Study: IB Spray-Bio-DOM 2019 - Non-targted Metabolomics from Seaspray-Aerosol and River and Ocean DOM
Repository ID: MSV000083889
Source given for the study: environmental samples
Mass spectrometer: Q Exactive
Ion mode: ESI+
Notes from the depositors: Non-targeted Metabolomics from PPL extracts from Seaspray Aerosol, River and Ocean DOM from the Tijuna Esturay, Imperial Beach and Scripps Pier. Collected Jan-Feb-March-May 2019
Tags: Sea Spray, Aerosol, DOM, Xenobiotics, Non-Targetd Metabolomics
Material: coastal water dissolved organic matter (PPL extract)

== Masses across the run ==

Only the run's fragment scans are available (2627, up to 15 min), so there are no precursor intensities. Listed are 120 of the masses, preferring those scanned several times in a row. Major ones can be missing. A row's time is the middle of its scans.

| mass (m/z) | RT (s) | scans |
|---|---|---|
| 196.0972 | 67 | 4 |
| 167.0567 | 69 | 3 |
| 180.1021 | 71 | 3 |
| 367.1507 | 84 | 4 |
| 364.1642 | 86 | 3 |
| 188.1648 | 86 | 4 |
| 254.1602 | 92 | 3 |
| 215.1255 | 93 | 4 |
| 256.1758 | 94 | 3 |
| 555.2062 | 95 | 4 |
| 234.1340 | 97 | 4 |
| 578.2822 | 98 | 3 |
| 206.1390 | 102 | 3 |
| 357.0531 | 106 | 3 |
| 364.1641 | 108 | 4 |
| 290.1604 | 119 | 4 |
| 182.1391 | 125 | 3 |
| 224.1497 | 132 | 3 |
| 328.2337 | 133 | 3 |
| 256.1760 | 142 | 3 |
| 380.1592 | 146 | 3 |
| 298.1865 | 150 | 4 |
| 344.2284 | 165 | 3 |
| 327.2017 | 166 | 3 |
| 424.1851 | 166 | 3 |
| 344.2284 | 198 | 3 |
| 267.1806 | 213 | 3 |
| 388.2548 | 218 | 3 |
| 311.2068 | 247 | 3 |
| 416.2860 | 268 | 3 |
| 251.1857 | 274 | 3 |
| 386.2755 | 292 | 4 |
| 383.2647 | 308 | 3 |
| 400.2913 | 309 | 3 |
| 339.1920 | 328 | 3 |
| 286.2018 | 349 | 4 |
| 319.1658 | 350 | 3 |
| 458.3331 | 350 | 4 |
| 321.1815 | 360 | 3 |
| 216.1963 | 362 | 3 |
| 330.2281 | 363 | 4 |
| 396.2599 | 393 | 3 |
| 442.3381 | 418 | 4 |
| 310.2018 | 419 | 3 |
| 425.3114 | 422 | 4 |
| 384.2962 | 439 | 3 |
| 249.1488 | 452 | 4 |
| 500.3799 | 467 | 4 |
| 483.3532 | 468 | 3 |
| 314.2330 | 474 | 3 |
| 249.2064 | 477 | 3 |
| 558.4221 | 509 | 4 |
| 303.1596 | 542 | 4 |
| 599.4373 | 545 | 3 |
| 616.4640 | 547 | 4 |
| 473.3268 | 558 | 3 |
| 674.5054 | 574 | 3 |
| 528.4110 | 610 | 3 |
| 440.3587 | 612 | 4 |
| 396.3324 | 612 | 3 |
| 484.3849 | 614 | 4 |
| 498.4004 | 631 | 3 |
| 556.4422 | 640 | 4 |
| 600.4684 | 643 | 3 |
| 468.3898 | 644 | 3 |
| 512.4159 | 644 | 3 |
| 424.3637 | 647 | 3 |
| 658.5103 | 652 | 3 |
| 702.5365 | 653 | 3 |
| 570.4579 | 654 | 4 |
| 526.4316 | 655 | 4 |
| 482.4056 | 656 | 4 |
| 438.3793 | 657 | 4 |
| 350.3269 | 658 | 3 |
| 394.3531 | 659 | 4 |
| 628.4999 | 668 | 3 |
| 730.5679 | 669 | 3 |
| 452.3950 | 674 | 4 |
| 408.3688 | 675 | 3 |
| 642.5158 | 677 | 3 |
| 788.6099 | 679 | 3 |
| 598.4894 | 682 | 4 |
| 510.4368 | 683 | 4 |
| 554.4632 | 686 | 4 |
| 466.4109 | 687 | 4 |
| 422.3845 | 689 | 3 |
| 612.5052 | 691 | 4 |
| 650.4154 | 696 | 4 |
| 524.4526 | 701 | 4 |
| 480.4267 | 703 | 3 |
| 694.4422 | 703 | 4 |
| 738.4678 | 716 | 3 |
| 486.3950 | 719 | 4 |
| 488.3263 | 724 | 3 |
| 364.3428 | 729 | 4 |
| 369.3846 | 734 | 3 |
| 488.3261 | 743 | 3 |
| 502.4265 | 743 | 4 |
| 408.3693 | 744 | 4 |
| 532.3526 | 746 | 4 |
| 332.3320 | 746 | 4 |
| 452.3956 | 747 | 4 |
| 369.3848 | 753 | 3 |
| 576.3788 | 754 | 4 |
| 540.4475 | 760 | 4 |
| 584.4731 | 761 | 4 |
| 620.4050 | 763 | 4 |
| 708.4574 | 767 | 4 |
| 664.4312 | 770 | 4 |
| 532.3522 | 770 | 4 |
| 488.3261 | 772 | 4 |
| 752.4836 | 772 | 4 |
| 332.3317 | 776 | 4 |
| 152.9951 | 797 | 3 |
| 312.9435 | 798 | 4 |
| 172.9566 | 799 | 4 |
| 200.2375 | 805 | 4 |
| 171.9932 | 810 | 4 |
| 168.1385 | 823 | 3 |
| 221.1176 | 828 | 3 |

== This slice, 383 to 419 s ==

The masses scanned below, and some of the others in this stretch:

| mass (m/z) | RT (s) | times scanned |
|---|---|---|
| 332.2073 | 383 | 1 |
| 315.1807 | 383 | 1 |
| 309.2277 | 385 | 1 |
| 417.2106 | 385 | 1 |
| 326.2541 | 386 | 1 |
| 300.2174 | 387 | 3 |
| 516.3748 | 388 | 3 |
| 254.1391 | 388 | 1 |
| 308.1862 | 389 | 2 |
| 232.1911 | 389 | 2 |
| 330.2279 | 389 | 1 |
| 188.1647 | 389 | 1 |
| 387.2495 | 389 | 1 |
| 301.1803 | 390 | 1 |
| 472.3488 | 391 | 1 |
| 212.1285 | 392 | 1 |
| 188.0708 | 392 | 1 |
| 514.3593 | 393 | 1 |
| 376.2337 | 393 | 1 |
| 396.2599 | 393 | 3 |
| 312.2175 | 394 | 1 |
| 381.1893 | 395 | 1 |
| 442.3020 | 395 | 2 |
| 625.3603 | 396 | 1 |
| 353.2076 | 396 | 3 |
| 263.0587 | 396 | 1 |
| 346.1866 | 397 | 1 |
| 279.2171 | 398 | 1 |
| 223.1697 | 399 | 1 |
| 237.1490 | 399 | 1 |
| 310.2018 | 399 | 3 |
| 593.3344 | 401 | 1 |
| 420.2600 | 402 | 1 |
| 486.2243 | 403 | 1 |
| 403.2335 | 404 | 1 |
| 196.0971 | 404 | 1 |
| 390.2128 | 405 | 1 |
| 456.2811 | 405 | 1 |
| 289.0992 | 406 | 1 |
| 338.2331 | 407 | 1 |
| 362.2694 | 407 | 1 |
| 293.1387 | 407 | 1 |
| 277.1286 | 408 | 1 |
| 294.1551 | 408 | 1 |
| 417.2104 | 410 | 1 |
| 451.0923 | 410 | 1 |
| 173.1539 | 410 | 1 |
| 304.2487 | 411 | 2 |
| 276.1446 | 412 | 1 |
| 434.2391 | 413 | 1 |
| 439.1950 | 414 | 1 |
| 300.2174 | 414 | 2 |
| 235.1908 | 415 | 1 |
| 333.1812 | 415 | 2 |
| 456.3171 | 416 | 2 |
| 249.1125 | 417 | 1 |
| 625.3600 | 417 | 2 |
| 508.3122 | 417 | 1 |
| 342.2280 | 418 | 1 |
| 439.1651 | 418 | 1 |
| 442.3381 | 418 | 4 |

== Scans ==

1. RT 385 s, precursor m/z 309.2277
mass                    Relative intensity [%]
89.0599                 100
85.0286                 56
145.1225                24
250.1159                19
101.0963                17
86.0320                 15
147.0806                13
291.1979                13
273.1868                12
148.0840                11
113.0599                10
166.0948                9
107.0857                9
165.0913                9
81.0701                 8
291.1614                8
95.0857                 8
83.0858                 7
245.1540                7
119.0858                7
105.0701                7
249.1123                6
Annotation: C15H33O6+; most likely C15H32O6 as [M+H]+. No structure assigned. Likely class: Organooxygen compounds.
Fragment ions:
  m/z 81.0701 C6H9+
  m/z 83.0858 C6H11+
  m/z 85.0286 C4H5O2+
  m/z 89.0599 C4H9O2+
  m/z 95.0857 C7H11+
  m/z 101.0963 C6H13O+
  m/z 105.0701 C8H9+
  m/z 107.0857 C8H11+
  m/z 113.0599 C6H9O2+
  m/z 119.0858 C9H11+
  m/z 145.1225 C8H17O2+
  m/z 147.0806 C10H11O+
  m/z 165.0913 C10H13O2+

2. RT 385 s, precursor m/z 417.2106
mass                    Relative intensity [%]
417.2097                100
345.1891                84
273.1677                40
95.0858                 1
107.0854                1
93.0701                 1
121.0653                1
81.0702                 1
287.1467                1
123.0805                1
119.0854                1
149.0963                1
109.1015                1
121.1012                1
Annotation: C18H34NaO9+; most likely C18H34O9 as [M+Na]+. No structure assigned. Likely class: Carboxylic acids and derivatives.
Fragment ions:
  m/z 273.1677 C12H26NaO5+
  m/z 345.1891 C15H30NaO7+ (loss of C3H4O2)
  m/z 417.2097 C18H34NaO9+ precursor
Ranked candidates for C18H34O9 [M+Na]+:
  O=C(O)CCOCCCOCCCOCCCOCCCOCCC(=O)O (in silico) 0.15
  C=CCOCCOCCOCCOCCOCCOCCOCCC(=O)O 0.08
  not listed 0.77

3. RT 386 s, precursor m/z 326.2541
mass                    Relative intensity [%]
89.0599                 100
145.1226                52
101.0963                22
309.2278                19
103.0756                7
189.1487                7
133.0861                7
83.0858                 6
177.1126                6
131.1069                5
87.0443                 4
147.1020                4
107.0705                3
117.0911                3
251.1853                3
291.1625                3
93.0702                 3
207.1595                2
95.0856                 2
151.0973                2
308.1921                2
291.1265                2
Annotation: Appears at about the same time as scan 1, and the two masses fit one molecule, C15H32O6, as [M+H]+ there and [M+NH4]+ here. That would make the ion C15H36NO6+.
Fragment ions:
  m/z 83.0858 C6H11+
  m/z 87.0443 C4H7O2+
  m/z 89.0599 C4H9O2+
  m/z 101.0963 C6H13O+
  m/z 103.0756 C5H11O2+
  m/z 131.1069 C7H15O2+
  m/z 145.1226 C8H17O2+
  m/z 177.1126 C8H17O4+
  m/z 309.2278 C15H33O6+ (loss of NH3)
Ranked candidates for C15H32O6 [M+NH4]+:
  CCCCOCCOCCOCCOCCOCCCO (in silico) 0.09
  CCCCOCCOCCOCCOCCOCC(C)O (in silico) 0.03
  not listed 0.88

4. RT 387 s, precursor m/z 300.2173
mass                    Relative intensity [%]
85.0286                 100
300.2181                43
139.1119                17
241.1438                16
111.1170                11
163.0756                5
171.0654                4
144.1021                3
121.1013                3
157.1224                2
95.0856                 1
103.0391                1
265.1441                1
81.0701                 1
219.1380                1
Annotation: Fragments are those of a acylcarnitine. Mass fits CAR 9:1, C16H29NO4, as [M+H]+. The chain is known only by its carbons and double bonds.
Fragment ions:
  m/z 85.0286 C4H5O2+
  m/z 111.1170 C8H15+
  m/z 139.1119 C9H15O+
  m/z 163.0756 C10H11O2+
  m/z 241.1438 C13H21O4+ (loss of C3H9N)
  m/z 300.2181 C16H30NO4+ precursor

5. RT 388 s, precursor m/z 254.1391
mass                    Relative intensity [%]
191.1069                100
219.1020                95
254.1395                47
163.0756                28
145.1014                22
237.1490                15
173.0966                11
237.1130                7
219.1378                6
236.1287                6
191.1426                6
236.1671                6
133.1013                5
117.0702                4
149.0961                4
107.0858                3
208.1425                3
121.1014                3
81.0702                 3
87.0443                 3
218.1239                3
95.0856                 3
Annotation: Ion formula C13H20NO4+; adduct and structure open.
Fragment ions:
  m/z 117.0702 C9H9+
  m/z 145.1014 C11H13+
  m/z 163.0756 C10H11O2+ (loss of C3H9NO2)
  m/z 173.0966 C12H13O+
  m/z 191.1069 C12H15O2+ (loss of CH5NO2)
  m/z 219.1020 C13H15O3+ (loss of H2O + NH3)
  m/z 236.1287 C13H18NO3+ (loss of H2O)
  m/z 237.1130 C13H17O4+ (loss of NH3)
  m/z 254.1395 C13H20NO4+ precursor

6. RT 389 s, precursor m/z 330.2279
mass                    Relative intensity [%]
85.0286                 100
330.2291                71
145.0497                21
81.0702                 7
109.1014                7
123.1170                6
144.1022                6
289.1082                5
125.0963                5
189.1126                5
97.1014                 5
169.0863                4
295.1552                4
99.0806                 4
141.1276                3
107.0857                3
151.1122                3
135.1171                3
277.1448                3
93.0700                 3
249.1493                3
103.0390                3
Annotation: Level 3: CAR 10:1;O | C17H31NO5 | [M+H]+.
Fragment ions:
  m/z 81.0702 C6H9+
  m/z 85.0286 C4H5O2+
  m/z 97.1014 C7H13+
  m/z 109.1014 C8H13+
  m/z 123.1170 C9H15+
  m/z 125.0963 C8H13O+
  m/z 144.1022 C7H14NO2+
  m/z 145.0497 C6H9O4+
  m/z 169.0863 C9H13O3+
  m/z 189.1126 C9H17O4+
  m/z 330.2291 C17H32NO5+ precursor

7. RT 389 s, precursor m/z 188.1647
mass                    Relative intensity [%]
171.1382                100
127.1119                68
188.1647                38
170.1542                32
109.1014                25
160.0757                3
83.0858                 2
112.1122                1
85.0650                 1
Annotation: Ion formula C10H22NO2+; adduct and structure open.
Fragment ions:
  m/z 109.1014 C8H13+
  m/z 127.1119 C8H15O+ (loss of C2H7NO)
  m/z 170.1542 C10H20NO+ (loss of H2O)
  m/z 171.1382 C10H19O2+ (loss of NH3)
  m/z 188.1647 C10H22NO2+ precursor

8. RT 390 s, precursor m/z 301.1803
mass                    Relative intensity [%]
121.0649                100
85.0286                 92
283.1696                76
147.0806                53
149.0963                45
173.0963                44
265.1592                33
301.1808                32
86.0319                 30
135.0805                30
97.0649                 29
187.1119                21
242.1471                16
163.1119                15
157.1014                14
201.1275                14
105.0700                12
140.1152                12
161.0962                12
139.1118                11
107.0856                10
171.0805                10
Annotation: Ion formula C19H25O3+; adduct and structure open.
Fragment ions:
  m/z 85.0286 C4H5O2+
  m/z 97.0649 C6H9O+
  m/z 105.0700 C8H9+
  m/z 107.0856 C8H11+
  m/z 121.0649 C8H9O+
  m/z 135.0805 C9H11O+
  m/z 139.1118 C9H15O+
  m/z 147.0806 C10H11O+
  m/z 149.0963 C10H13O+
  m/z 157.1014 C12H13+
  m/z 161.0962 C11H13O+
  m/z 163.1119 C11H15O+
  m/z 171.0805 C12H11O+
  m/z 173.0963 C12H13O+
  m/z 187.1119 C13H15O+
  m/z 201.1275 C14H17O+
  m/z 265.1592 C19H21O+ (loss of 2 H2O)
  m/z 283.1696 C19H23O2+ (loss of H2O)
  m/z 301.1808 C19H25O3+ precursor

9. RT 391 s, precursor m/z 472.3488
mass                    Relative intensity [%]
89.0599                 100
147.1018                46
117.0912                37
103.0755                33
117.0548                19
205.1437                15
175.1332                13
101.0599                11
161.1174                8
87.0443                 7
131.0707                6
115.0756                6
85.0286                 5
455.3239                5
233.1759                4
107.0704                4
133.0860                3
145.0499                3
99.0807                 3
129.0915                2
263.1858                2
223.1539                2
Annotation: C22H50NO9+; most likely C22H46O9 as [M+NH4]+. No structure assigned. Likely class: Organooxygen compounds.
Fragment ions:
  m/z 85.0286 C4H5O2+
  m/z 87.0443 C4H7O2+
  m/z 89.0599 C4H9O2+
  m/z 101.0599 C5H9O2+
  m/z 103.0755 C5H11O2+
  m/z 115.0756 C6H11O2+
  m/z 117.0548 C5H9O3+
  m/z 117.0912 C6H13O2+
  m/z 131.0707 C6H11O3+
  m/z 147.1018 C7H15O3+
  m/z 161.1174 C8H17O3+
  m/z 175.1332 C9H19O3+
  m/z 205.1437 C10H21O4+

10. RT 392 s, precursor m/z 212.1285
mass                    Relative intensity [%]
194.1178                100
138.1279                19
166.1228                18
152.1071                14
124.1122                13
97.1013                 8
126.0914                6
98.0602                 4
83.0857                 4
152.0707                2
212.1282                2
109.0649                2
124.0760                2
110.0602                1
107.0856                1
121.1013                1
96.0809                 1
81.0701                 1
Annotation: C11H18NO3+; most likely C11H17NO3 as [M+H]+. No structure assigned.
Fragment ions:
  m/z 97.1013 C7H13+
  m/z 98.0602 C5H8NO+
  m/z 124.1122 C8H14N+ (loss of C3H4O3)
  m/z 126.0914 C7H12NO+ (loss of C4H6O2)
  m/z 138.1279 C9H16N+ (loss of C2H2O3)
  m/z 152.1071 C9H14NO+ (loss of C2H4O2)
  m/z 166.1228 C10H16NO+ (loss of CH2O2)
  m/z 194.1178 C11H16NO2+ (loss of H2O)
  m/z 212.1282 C11H18NO3+ precursor

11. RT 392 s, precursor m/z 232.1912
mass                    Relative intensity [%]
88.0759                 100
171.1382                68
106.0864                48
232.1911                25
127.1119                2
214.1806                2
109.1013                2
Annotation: C12H26NO3+; most likely C12H25NO3 as [M+H]+. No structure assigned. Likely class: Fatty Acyls.
Fragment ions:
  m/z 88.0759 C4H10NO+
  m/z 106.0864 C4H12NO2+
  m/z 171.1382 C10H19O2+ (loss of C2H7NO)
  m/z 232.1911 C12H26NO3+ precursor
Ranked candidates for C12H25NO3 [M+H]+:
  N,N-bis(2-hydroxyethyl)octanamide, CCCCCCCC(=O)N(CCO)CCO 0.41
  2-(2-hydroxyethylamino)ethyl octanoate, CCCCCCCC(=O)OCCNCCO 0.20
  not listed 0.39

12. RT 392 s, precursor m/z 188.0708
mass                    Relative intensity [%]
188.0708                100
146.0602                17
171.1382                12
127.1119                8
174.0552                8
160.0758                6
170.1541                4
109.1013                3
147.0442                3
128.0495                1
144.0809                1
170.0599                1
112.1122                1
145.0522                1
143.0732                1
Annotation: Ion formula C11H10NO2+; adduct and structure open.
Fragment ions:
  m/z 128.0495 C9H6N+ (loss of C2H4O2)
  m/z 144.0809 C10H10N+ (loss of CO2)
  m/z 146.0602 C9H8NO+ (loss of C2H2O)
  m/z 147.0442 C9H7O2+ (loss of C2H3N)
  m/z 160.0758 C10H10NO+ (loss of CO)
  m/z 170.0599 C11H8NO+ (loss of H2O)
  m/z 174.0552 C10H8NO2+ (loss of CH2)
  m/z 188.0708 C11H10NO2+ precursor

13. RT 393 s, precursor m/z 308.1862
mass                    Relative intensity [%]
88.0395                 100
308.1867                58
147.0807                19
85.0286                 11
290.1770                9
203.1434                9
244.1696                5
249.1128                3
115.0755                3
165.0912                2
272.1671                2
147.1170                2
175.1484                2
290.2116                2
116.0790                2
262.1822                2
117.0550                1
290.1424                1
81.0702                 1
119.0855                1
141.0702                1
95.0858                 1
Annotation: Ion formula C17H26NO4+; adduct and structure open.
Fragment ions:
  m/z 85.0286 C4H5O2+
  m/z 88.0395 C3H6NO2+
  m/z 147.0807 C10H11O+
  m/z 203.1434 C14H19O+
  m/z 244.1696 C16H22NO+ (loss of CH2O2 + H2O)
  m/z 308.1867 C17H26NO4+ precursor

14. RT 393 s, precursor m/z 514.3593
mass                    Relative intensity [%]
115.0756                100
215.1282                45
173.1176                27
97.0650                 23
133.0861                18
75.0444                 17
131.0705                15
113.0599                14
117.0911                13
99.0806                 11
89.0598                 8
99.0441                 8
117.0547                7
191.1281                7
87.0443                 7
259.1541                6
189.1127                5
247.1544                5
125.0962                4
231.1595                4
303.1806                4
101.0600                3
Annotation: C24H52NO10+; most likely C24H48O10 as [M+NH4]+. No structure assigned.
Fragment ions:
  m/z 75.0444 C3H7O2+
  m/z 87.0443 C4H7O2+
  m/z 89.0598 C4H9O2+
  m/z 97.0650 C6H9O+
  m/z 99.0441 C5H7O2+
  m/z 99.0806 C6H11O+
  m/z 113.0599 C6H9O2+
  m/z 115.0756 C6H11O2+
  m/z 117.0547 C5H9O3+
  m/z 117.0911 C6H13O2+
  m/z 125.0962 C8H13O+
  m/z 131.0705 C6H11O3+
  m/z 173.1176 C9H17O3+
  m/z 189.1127 C9H17O4+
  m/z 191.1281 C9H19O4+
  m/z 215.1282 C11H19O4+
  m/z 231.1595 C12H23O4+
  m/z 247.1544 C12H23O5+
  m/z 259.1541 C13H23O5+

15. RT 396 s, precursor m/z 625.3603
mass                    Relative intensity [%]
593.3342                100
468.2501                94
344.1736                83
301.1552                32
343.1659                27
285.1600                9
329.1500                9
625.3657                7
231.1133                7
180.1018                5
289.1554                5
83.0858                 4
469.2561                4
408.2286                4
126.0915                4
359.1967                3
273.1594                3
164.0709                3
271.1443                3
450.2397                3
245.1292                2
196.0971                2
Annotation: C34H49N4O7+; most likely C34H48N4O7 as [M+H]+. No structure assigned. Likely class: Tetrapyrroles and derivatives.
Fragment ions:
  m/z 83.0858 C6H11+
  m/z 180.1018 C10H14NO2+
  m/z 231.1133 C13H15N2O2+
  m/z 285.1600 C17H21N2O2+
  m/z 289.1554 C16H21N2O3+
  m/z 301.1552 C17H21N2O3+
  m/z 329.1500 C18H21N2O4+
  m/z 343.1659 C19H23N2O4+
  m/z 344.1736 C19H24N2O4+•
  m/z 468.2501 C26H34N3O5+
  m/z 593.3342 C33H45N4O6+ (loss of CH4O)
  m/z 625.3657 C34H49N4O7+ precursor

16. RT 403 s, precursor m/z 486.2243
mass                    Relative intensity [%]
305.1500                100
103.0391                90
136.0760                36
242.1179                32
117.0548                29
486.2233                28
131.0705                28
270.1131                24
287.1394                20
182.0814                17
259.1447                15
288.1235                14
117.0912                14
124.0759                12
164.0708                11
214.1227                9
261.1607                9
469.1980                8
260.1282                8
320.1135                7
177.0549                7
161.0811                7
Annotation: Tentative composition C25H32N3O7+.
Fragment ions:
  m/z 103.0391 C4H7O3+
  m/z 117.0548 C5H9O3+
  m/z 117.0912 C6H13O2+
  m/z 124.0759 C7H10NO+
  m/z 131.0705 C6H11O3+
  m/z 136.0760 C8H10NO+
  m/z 161.0811 C7H13O4+
  m/z 164.0708 C9H10NO2+
  m/z 177.0549 C10H9O3+
  m/z 182.0814 C9H12NO3+
  m/z 214.1227 C14H16NO+
  m/z 242.1179 C15H16NO2+
  m/z 259.1447 C15H19N2O2+
  m/z 260.1282 C15H18NO3+
  m/z 261.1607 C15H21N2O2+
  m/z 270.1131 C16H16NO3+
  m/z 287.1394 C16H19N2O3+
  m/z 288.1235 C16H18NO4+
  m/z 305.1500 C16H21N2O4+
  m/z 320.1135 C16H18NO6+
  m/z 469.1980 C25H29N2O7+ (loss of NH3)
  m/z 486.2233 C25H32N3O7+ precursor

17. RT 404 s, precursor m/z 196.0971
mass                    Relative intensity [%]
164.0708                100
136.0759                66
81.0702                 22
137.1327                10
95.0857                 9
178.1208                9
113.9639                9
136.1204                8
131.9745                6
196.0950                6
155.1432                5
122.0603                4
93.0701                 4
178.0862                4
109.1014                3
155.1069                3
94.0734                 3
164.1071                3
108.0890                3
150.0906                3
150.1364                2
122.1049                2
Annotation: Ion formula C10H14NO3+; adduct and structure open.
Fragment ions:
  m/z 81.0702 C6H9+
  m/z 95.0857 C7H11+
  m/z 122.0603 C7H8NO+ (loss of C3H6O2)
  m/z 136.0759 C8H10NO+ (loss of C2H4O2)
  m/z 164.0708 C9H10NO2+ (loss of CH4O)
  m/z 196.0950 C10H14NO3+ precursor

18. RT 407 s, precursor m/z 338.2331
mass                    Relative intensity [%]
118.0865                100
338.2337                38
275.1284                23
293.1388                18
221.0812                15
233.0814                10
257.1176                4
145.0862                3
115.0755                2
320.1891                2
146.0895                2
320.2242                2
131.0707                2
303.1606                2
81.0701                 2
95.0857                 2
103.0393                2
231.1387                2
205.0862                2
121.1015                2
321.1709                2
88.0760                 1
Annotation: C19H32NO4+; most likely C19H31NO4 as [M+H]+. No structure assigned. Likely class: Prenol lipids.
Fragment ions:
  m/z 118.0865 C5H12NO2+
  m/z 338.2337 C19H32NO4+ precursor
Ranked candidates for C19H31NO4 [M+H]+:
  C=C1CCCC2(C)CC3OC(=O)C(CN(CCO)CCO)C3CC12 (in silico) 0.08
  C=C1CCCC2(C)CC3OC(=O)C(CNC(C)(CO)CO)C3CC12 0.08
  not listed 0.84

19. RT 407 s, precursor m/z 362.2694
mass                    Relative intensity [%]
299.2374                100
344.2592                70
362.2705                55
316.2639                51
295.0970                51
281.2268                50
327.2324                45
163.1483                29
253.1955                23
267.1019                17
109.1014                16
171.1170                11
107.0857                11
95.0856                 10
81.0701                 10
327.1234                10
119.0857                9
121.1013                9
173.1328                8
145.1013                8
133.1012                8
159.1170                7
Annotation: Ion formula C22H36NO3+; adduct and structure open.
Fragment ions:
  m/z 81.0701 C6H9+
  m/z 95.0856 C7H11+
  m/z 107.0857 C8H11+
  m/z 109.1014 C8H13+
  m/z 119.0857 C9H11+
  m/z 121.1013 C9H13+
  m/z 145.1013 C11H13+
  m/z 159.1170 C12H15+
  m/z 163.1483 C12H19+
  m/z 171.1170 C13H15+
  m/z 173.1328 C13H17+
  m/z 253.1955 C19H25+
  m/z 281.2268 C21H29+
  m/z 299.2374 C21H31O+ (loss of CH5NO2)
  m/z 316.2639 C21H34NO+ (loss of CH2O2)
  m/z 327.2324 C22H31O2+ (loss of H2O + NH3)
  m/z 344.2592 C22H34NO2+ (loss of H2O)
  m/z 362.2705 C22H36NO3+ precursor

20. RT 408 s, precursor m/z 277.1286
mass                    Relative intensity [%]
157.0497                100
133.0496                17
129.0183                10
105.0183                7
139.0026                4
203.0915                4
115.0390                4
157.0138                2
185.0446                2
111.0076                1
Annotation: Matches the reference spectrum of Triethyl citrate. Formula C12H20O7, ion [M+H]+, structure CCOC(=O)CC(O)(CC(=O)OCC)C(=O)OCC. Regioisomers cannot be ruled out by MS2. Belongs to Organic acids and derivatives / Carboxylic acids and derivatives.
Fragment ions:
  m/z 105.0183 C3H5O4+
  m/z 111.0076 C5H3O3+
  m/z 115.0390 C5H7O3+
  m/z 129.0183 C5H5O4+
  m/z 133.0496 C5H9O4+
  m/z 157.0497 C7H9O4+
  m/z 203.0915 C9H15O5+ (loss of C3H6O2)

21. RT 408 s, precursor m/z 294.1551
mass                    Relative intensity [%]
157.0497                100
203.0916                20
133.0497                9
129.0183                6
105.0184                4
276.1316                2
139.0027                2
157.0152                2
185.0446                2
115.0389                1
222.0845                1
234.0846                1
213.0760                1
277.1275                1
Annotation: Elutes with scan 20, and the two masses fit one molecule, C12H20O7, as [M+H]+ there and [M+NH4]+ here. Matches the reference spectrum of Triethyl citrate. Formula C12H20O7, ion [M+NH4]+, structure CCOC(=O)CC(O)(CC(=O)OCC)C(=O)OCC. Isomers are not excluded. Class: Carboxylic acids and derivatives.
Fragment ions:
  m/z 105.0184 C3H5O4+
  m/z 115.0389 C5H7O3+
  m/z 129.0183 C5H5O4+
  m/z 133.0497 C5H9O4+
  m/z 157.0497 C7H9O4+
  m/z 203.0916 C9H15O5+ (loss of C3H9NO2)

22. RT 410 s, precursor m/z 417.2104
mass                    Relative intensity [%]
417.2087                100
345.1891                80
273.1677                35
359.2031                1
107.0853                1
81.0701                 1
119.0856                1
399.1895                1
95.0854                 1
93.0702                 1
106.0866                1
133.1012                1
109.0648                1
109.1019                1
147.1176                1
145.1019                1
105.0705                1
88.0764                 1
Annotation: C18H34NaO9+; most likely C18H34O9 as [M+Na]+. No structure assigned. Likely class: Carboxylic acids and derivatives.
Fragment ions:
  m/z 273.1677 C12H26NaO5+
  m/z 345.1891 C15H30NaO7+ (loss of C3H4O2)
  m/z 417.2087 C18H34NaO9+ precursor
Ranked candidates for C18H34O9 [M+Na]+:
  O=C(O)CCOCCCOCCCOCCCOCCCOCCC(=O)O (in silico) 0.15
  C=CCOCCOCCOCCOCCOCCOCCOCCC(=O)O 0.08
  not listed 0.77

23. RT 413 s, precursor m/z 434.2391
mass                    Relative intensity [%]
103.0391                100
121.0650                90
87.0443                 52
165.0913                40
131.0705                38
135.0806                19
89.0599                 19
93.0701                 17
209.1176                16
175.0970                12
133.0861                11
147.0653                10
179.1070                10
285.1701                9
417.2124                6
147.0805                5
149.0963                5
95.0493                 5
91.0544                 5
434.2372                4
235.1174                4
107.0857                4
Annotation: [M+NH4]+ of C20H32O9; best candidate, uncertain: O=C(O)COCCOCCOCCOCCOCCOCCOc1ccccc1.
Fragment ions:
  m/z 87.0443 C4H7O2+
  m/z 89.0599 C4H9O2+
  m/z 91.0544 C7H7+
  m/z 93.0701 C7H9+
  m/z 95.0493 C6H7O+
  m/z 103.0391 C4H7O3+
  m/z 121.0650 C8H9O+
  m/z 131.0705 C6H11O3+
  m/z 135.0806 C9H11O+
  m/z 147.0653 C6H11O4+
  m/z 147.0805 C10H11O+
  m/z 149.0963 C10H13O+
  m/z 165.0913 C10H13O2+
  m/z 175.0970 C8H15O4+
  m/z 179.1070 C11H15O2+
  m/z 209.1176 C12H17O3+
  m/z 285.1701 C15H25O5+
  m/z 417.2124 C20H33O9+ (loss of NH3)
  m/z 434.2372 C20H36NO9+ precursor
Ranked candidates for C20H32O9 [M+NH4]+:
  O=C(O)COCCOCCOCCOCCOCCOCCOc1ccccc1 0.53
  not listed 0.47

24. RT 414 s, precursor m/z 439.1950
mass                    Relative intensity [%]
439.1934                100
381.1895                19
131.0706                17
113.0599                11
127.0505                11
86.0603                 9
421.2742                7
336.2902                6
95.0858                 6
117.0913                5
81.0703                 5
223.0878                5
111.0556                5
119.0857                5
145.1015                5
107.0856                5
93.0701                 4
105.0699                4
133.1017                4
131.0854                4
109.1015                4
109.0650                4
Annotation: Appears at about the same time as scan 23, and the two masses fit one molecule, C20H32O9, as [M+NH4]+ there and [M+Na]+ here. From this scan alone: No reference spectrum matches. No confident formula. Low-mass fragments fit 145.1015 C11H13+, 131.0854 C10H11+, 131.0706 C6H11O3+, 127.0505 C5H7N2O2+, 119.0857 C9H11+, 117.0913 C6H13O2+, 113.0599 C6H9O2+, 111.0556 C5H7N2O+, 109.1015 C8H13+, 109.0650 C7H9O+, 107.0856 C8H11+, 105.0699 C8H9+, 95.0858 C7H11+, 93.0701 C7H9+, 86.0603 C4H8NO+, 81.0703 C6H9+.

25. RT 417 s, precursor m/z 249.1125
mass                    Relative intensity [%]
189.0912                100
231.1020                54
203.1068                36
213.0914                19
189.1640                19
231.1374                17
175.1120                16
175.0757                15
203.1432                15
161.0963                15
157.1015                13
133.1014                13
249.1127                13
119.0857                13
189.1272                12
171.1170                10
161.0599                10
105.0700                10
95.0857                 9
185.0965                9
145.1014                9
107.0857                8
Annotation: Ion formula C14H17O4+; adduct and structure open.
Fragment ions:
  m/z 95.0857 C7H11+
  m/z 105.0700 C8H9+
  m/z 107.0857 C8H11+
  m/z 119.0857 C9H11+
  m/z 145.1014 C11H13+
  m/z 157.1015 C12H13+ (loss of C2H4O4)
  m/z 161.0599 C10H9O2+ (loss of C4H8O2)
  m/z 161.0963 C11H13O+ (loss of C3H4O3)
  m/z 171.1170 C13H15+ (loss of CH2O4)
  m/z 175.0757 C11H11O2+ (loss of C3H6O2)
  m/z 175.1120 C12H15O+ (loss of C2H2O3)
  m/z 185.0965 C13H13O+ (loss of CH2O2 + H2O)
  m/z 189.0912 C12H13O2+ (loss of C2H4O2)
  m/z 203.1068 C13H15O2+ (loss of CH2O2)
  m/z 213.0914 C14H13O2+ (loss of 2 H2O)
  m/z 231.1020 C14H15O3+ (loss of H2O)
  m/z 249.1127 C14H17O4+ precursor

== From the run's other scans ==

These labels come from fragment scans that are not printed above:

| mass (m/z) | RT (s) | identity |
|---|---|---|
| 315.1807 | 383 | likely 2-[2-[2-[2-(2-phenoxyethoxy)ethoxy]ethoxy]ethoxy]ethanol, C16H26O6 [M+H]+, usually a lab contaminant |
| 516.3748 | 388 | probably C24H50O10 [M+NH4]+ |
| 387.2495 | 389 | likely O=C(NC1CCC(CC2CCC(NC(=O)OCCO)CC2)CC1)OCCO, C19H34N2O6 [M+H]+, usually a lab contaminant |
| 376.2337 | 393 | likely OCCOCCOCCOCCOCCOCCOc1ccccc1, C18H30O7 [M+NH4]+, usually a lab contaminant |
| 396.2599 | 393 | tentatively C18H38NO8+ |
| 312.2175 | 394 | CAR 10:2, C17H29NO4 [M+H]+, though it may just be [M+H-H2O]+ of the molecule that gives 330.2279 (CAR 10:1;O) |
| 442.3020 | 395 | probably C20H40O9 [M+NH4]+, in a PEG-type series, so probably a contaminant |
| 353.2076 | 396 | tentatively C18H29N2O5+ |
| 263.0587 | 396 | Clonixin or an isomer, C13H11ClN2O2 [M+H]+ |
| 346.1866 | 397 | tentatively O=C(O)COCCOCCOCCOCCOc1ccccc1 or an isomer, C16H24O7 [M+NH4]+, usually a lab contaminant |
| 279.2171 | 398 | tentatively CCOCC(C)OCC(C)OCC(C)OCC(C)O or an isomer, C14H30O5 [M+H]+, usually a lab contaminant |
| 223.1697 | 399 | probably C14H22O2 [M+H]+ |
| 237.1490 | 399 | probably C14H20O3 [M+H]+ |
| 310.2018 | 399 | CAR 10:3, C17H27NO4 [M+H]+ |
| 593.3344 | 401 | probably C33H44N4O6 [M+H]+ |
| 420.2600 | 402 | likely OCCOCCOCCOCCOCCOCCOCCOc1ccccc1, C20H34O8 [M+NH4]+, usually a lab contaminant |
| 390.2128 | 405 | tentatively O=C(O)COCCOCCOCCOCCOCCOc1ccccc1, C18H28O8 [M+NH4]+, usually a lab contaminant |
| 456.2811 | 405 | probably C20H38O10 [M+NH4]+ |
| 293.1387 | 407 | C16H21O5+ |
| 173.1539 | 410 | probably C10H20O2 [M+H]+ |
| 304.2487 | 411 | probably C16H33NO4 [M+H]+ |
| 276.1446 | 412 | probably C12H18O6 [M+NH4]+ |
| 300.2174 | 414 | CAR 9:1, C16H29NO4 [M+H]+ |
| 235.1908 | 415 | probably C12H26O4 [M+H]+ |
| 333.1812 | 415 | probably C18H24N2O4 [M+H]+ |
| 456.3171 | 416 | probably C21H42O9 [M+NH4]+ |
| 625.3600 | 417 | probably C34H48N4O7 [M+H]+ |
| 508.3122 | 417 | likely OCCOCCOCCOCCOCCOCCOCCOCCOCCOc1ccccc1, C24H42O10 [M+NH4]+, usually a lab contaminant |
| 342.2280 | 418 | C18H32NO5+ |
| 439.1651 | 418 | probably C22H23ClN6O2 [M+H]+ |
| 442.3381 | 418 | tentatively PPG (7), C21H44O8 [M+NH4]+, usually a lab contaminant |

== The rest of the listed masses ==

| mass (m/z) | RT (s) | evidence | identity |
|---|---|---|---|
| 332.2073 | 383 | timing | probably [M+NH4]+ of the molecule that gives 315.1807 (C16H26O6), usually a lab contaminant |
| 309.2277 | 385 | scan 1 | probably C15H32O6 [M+H]+ |
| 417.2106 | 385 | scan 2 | probably C18H34O9 [M+Na]+ |
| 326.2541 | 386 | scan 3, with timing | probably [M+NH4]+ of the molecule that gives 309.2277 (C15H32O6) |
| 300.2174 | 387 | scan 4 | CAR 9:1, C16H29NO4 [M+H]+ |
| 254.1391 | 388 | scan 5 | C13H20NO4+ |
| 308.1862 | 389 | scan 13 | C17H26NO4+ |
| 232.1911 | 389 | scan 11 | probably C12H25NO3 [M+H]+ |
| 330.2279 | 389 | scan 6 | CAR 10:1;O, C17H31NO5 [M+H]+ |
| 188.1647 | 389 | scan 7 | C10H22NO2+ |
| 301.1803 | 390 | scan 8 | C19H25O3+ |
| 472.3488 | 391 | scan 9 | probably C22H46O9 [M+NH4]+ |
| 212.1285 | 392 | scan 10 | probably C11H17NO3 [M+H]+ |
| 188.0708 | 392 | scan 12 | C11H10NO2+ |
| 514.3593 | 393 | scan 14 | probably C24H48O10 [M+NH4]+ |
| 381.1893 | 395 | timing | probably [M+Na]+ of the molecule that gives 376.2337 (likely OCCOCCOCCOCCOCCOCCOc1ccccc1), usually a lab contaminant |
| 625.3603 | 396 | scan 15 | probably C34H48N4O7 [M+H]+ |
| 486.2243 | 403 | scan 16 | tentatively C25H32N3O7+ |
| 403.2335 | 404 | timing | probably [M+H]+ of the molecule that gives 420.2600 (likely OCCOCCOCCOCCOCCOCCOCCOc1ccccc1), usually a lab contaminant |
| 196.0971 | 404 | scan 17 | C10H14NO3+ |
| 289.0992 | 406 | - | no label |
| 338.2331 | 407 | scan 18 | probably C19H31NO4 [M+H]+ |
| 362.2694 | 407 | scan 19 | C22H36NO3+ |
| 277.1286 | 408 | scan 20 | putatively Triethyl citrate, C12H20O7 [M+H]+, usually a lab contaminant |
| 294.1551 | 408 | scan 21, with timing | probably [M+NH4]+ of the molecule that gives 277.1286 (putatively Triethyl citrate), usually a lab contaminant |
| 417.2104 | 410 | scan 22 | probably C18H34O9 [M+Na]+ |
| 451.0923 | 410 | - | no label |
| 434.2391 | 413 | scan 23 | tentatively O=C(O)COCCOCCOCCOCCOCCOCCOc1ccccc1, C20H32O9 [M+NH4]+, usually a lab contaminant |
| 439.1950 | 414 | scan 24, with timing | probably [M+Na]+ of the molecule that gives 434.2391 (tentatively O=C(O)COCCOCCOCCOCCOCCOCCOc1ccccc1), usually a lab contaminant |
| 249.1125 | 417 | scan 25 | C14H17O4+ |

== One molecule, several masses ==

- At 383 s, 2 masses probably come from one molecule, likely 2-[2-[2-[2-(2-phenoxyethoxy)ethoxy]ethoxy]ethoxy]ethanol (C16H26O6), usually a lab contaminant: 315.1807 [M+H]+ and 332.2073 [M+NH4]+.
- At 385 s, 2 masses probably come from one molecule, C15H32O6: 309.2277 [M+H]+ and 326.2541 [M+NH4]+.
- At 393 s, 2 masses probably come from one molecule, likely OCCOCCOCCOCCOCCOCCOc1ccccc1 (C18H30O7), usually a lab contaminant: 376.2337 [M+NH4]+ and 381.1893 [M+Na]+.
- At 402 s, 2 masses probably come from one molecule, likely OCCOCCOCCOCCOCCOCCOCCOc1ccccc1 (C20H34O8), usually a lab contaminant: 420.2600 [M+NH4]+ and 403.2335 [M+H]+.
- At 408 s, 2 masses probably come from one molecule, putatively Triethyl citrate (C12H20O7), usually a lab contaminant: 277.1286 [M+H]+ and 294.1551 [M+NH4]+.
- At 413 s, 2 masses probably come from one molecule, tentatively O=C(O)COCCOCCOCCOCCOCCOCCOc1ccccc1 (C20H32O9), usually a lab contaminant: 434.2391 [M+NH4]+ and 439.1950 [M+Na]+.